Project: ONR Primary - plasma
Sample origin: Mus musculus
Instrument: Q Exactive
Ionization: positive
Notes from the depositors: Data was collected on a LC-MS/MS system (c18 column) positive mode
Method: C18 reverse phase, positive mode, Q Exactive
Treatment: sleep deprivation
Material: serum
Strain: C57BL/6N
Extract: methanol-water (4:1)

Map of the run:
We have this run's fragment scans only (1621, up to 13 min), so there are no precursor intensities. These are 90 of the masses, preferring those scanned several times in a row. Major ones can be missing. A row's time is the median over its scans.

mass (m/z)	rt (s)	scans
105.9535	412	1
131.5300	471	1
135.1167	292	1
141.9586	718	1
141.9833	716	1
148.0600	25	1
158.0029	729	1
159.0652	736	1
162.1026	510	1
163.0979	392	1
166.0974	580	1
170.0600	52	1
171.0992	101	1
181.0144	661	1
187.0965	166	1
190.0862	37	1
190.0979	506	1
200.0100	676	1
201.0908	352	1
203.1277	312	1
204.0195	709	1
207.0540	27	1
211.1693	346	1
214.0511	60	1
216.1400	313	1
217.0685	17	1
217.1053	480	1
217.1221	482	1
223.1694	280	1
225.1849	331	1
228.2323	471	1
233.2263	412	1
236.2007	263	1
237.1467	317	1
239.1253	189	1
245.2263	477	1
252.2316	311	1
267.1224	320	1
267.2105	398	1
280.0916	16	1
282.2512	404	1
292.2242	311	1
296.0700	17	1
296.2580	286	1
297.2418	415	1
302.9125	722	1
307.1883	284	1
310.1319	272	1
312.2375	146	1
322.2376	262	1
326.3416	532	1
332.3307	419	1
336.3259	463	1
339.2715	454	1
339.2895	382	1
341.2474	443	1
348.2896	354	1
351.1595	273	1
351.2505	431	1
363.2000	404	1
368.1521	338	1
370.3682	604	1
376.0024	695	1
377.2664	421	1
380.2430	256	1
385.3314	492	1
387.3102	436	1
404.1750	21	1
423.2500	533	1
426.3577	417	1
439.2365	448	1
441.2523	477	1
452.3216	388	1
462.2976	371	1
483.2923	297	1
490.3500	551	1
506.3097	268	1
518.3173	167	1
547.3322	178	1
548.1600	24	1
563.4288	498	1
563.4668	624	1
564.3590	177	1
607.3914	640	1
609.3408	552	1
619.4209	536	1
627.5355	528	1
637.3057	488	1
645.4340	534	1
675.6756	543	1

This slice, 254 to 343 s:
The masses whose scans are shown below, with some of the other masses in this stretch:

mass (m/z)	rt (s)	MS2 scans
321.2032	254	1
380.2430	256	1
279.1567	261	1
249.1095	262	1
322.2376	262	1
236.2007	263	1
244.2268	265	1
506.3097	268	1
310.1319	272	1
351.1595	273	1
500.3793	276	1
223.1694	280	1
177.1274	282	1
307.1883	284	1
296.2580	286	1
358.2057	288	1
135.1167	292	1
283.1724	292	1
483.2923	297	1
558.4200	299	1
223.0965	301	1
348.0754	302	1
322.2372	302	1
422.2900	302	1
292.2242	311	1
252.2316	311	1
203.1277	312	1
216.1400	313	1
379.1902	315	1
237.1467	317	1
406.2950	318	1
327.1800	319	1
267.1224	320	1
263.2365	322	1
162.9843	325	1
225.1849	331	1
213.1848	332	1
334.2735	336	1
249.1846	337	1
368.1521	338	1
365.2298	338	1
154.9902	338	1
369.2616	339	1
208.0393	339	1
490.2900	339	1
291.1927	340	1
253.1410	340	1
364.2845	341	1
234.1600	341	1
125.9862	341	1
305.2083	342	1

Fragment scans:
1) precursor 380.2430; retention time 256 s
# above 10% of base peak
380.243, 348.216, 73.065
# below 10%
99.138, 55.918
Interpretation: Assigned ions: 348.216 C20H30NO4+, 73.065 C4H9O+. The ion is C21H34NO5+.
Possible structures for C21H33NO5 [M+H]+ (probability): COC1CC2CC3OCOC3CC2C2C1C1CCC3OCOC3C1CN2C: 11%; none of these: 89%

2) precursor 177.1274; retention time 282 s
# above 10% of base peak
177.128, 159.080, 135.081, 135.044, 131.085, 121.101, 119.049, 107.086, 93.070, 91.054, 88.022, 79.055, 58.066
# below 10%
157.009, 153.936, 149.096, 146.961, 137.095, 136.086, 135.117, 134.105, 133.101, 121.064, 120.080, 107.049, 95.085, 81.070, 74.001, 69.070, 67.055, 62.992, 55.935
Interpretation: Precursor loses C2H4 to 149.096, C2H2O to 135.117, C3H6 to 135.081, C2H6O to 131.085. Small ions: 121.101 C9H13+, 107.086 C8H11+, 93.070 C7H9+, 91.054 C7H7+, 79.055 C6H7+. Possible markers: 91.054 (benzyl or tropylium). No confident formula. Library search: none.

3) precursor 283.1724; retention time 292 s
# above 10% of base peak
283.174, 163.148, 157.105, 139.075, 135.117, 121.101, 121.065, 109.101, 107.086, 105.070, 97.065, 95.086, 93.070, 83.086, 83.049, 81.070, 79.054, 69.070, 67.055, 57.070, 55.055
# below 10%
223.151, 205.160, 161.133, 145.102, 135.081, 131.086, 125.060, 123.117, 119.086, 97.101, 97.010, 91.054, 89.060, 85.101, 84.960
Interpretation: The ion is C16H27O2S+. Another ion of the same compound would help confirm this.

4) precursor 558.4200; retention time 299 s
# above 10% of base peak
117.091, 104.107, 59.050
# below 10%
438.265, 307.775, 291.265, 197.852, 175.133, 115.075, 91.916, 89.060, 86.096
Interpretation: Peaks explained: 175.133 C9H19O3+, 117.091 C6H13O2+, 115.075 C6H11O2+, 89.060 C4H9O2+, 59.050 C3H7O+. The ion is C27H60NO10+.

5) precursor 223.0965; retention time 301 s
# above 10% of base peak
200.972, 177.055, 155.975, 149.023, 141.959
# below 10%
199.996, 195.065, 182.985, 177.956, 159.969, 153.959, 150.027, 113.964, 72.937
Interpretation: Fragments: 195.065 C10H11O4+, 177.055 C10H9O3+, 149.023 C8H5O3+. Diethyl phthalate, CCOC(=O)c1ccccc1C(=O)OCC; C12H14O4, [M+H]+. No standard was run.
Possible structures for C12H14O4 [M+H]+ (probability): Diethyl phthalate, CCOC(=O)c1ccccc1C(=O)OCC: 92%; none of these: 8%

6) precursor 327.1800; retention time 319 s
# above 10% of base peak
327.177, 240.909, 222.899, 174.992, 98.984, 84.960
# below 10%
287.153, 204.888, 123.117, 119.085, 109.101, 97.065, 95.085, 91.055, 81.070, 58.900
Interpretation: Small ions: 109.101 C8H13+, 95.085 C7H11+, 91.055 C7H7+. No confident formula. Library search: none.

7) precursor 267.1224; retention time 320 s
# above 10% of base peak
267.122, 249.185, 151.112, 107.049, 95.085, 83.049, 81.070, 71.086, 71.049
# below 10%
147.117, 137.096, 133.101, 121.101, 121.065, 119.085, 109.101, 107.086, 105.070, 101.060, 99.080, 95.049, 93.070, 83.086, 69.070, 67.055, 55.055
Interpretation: Assigned ions: 151.112 C10H15O+, 107.049 C7H7O+, 83.049 C5H7O+. The ion is C14H19O5+.

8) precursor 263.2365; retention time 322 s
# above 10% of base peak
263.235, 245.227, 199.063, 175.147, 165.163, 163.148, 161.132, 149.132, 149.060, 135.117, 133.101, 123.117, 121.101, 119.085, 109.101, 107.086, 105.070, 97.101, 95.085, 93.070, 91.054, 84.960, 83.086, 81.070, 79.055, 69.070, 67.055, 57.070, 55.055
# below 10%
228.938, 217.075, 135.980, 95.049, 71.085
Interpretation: Neutral losses: H2O (water) to 245.227. 2,4,6-Tri-tert-butylphenol, C18H30O, [M+H]+, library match (level 2). SMILES CC(C)(C)c1cc(C(C)(C)C)c(O)c(C(C)(C)C)c1

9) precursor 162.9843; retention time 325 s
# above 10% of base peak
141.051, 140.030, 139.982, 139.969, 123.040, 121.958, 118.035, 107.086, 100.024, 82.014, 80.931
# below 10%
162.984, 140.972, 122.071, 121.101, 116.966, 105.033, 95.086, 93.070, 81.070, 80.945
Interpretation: No confident formula. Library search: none.

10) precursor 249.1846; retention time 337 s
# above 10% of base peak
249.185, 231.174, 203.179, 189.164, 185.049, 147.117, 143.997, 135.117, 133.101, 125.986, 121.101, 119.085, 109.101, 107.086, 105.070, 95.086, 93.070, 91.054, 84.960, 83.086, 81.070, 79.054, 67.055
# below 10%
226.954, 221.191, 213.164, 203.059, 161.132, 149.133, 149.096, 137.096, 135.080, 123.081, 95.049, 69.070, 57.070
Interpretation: Precursor loses H2O to 231.174, CH2O2 to 203.179, C2H4O2 to 189.164. Peaks explained: 121.101 C9H13+, 107.086 C8H11+, 93.070 C7H9+, 81.070 C6H9+. The ion is C16H25O2+.

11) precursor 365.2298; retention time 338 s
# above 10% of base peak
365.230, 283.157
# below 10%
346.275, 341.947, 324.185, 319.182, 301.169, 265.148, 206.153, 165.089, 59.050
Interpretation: Ion formula probably C19H34NaO5+. Another ion of the same compound would help confirm this.

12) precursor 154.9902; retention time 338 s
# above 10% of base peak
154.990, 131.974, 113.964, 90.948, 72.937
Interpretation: Reads as inorganic or metal-containing ion.

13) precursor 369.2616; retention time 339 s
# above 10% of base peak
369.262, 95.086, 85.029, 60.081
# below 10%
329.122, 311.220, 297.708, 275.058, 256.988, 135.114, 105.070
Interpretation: Small ions: 105.070 C8H9+, 95.086 C7H11+, 85.029 C4H5O2+, 60.081 C3H10N+. Possible markers: 85.029 (the acylcarnitine marker). No confident formula. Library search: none.

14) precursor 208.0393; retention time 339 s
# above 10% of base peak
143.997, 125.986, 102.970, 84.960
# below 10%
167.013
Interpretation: Reads as calcium adduct ion (CaC7H10N3O2+).

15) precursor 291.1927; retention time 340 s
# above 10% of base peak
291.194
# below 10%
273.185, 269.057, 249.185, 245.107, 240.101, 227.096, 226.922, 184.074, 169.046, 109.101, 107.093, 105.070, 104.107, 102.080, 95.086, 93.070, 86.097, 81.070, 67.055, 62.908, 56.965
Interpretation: Small ions: 104.107 C5H14NO+, 95.086 C7H11+, 93.070 C7H9+, 86.097 C5H12N+, 81.070 C6H9+. Possible markers: 104.107 (choline). No confident formula. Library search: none.

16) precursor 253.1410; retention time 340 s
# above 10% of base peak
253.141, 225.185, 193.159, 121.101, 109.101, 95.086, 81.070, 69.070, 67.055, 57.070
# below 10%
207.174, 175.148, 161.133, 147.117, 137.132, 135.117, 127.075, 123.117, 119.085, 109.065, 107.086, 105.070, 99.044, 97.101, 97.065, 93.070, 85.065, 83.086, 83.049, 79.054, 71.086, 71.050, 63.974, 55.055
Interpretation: Assigned product ions: 121.101 C9H13+, 109.101 C8H13+, 95.086 C7H11+, 81.070 C6H9+, 69.070 C5H9+, 67.055 C5H7+. Ion formula probably C12H22NaO4+.

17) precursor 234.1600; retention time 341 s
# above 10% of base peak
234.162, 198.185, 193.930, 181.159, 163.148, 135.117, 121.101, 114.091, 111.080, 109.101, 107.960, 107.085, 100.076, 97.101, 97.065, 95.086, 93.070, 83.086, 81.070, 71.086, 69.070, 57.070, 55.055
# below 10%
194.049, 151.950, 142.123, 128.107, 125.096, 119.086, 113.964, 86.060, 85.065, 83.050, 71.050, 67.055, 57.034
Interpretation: Precursor loses HCl to 198.185. Small ions: 163.148 C12H19+, 97.101 C7H13+, 83.086 C6H11+, 81.070 C6H9+, 69.070 C5H9+. Tentative formulas, best first: C13H20N3O+, score 0.42. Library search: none.

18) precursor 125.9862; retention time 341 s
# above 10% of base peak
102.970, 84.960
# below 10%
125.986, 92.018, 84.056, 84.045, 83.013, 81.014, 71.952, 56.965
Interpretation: Reads as calcium adduct ion (CaC3H4NO2+).

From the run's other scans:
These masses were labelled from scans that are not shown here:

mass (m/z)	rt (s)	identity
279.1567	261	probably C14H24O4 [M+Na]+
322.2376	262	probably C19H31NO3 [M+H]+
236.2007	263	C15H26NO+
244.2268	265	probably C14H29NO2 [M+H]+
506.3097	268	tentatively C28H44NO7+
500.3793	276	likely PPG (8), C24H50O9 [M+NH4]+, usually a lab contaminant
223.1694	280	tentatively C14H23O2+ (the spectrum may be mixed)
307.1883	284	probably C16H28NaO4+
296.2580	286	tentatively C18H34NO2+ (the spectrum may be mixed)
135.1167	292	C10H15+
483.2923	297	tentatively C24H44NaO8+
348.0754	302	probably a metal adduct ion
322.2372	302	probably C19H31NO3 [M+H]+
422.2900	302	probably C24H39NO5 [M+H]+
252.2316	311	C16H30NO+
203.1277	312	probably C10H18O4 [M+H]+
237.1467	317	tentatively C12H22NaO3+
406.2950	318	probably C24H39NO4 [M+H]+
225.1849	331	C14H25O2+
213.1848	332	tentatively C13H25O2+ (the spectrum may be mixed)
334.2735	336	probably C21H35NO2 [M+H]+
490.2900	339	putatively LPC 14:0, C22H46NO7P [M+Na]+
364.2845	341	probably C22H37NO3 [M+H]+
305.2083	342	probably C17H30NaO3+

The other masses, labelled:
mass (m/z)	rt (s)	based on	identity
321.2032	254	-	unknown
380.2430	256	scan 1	C21H34NO5+
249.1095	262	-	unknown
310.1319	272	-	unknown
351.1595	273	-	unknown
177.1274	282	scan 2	unknown
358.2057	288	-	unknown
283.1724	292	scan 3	probably C16H27O2S+
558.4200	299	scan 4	C27H60NO10+
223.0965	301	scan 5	Diethyl phthalate, C12H14O4 [M+H]+, usually a lab contaminant
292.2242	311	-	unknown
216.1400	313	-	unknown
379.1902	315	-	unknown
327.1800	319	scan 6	unknown
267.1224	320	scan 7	C14H19O5+
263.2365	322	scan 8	putatively 2,4,6-Tri-tert-butylphenol, C18H30O [M+H]+, usually a lab contaminant
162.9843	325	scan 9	unknown
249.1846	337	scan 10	C16H25O2+
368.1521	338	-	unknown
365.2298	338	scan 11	tentatively C19H34NaO5+
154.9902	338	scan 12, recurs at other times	probably an inorganic or metal-containing ion (perhaps background, or a peak's tail)
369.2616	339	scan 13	unknown
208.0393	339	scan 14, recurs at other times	probably a calcium adduct ion (perhaps background, or a peak's tail)
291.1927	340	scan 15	unknown
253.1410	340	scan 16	tentatively C12H22NaO4+
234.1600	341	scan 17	unknown
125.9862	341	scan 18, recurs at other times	probably a calcium adduct ion (perhaps background, or a peak's tail)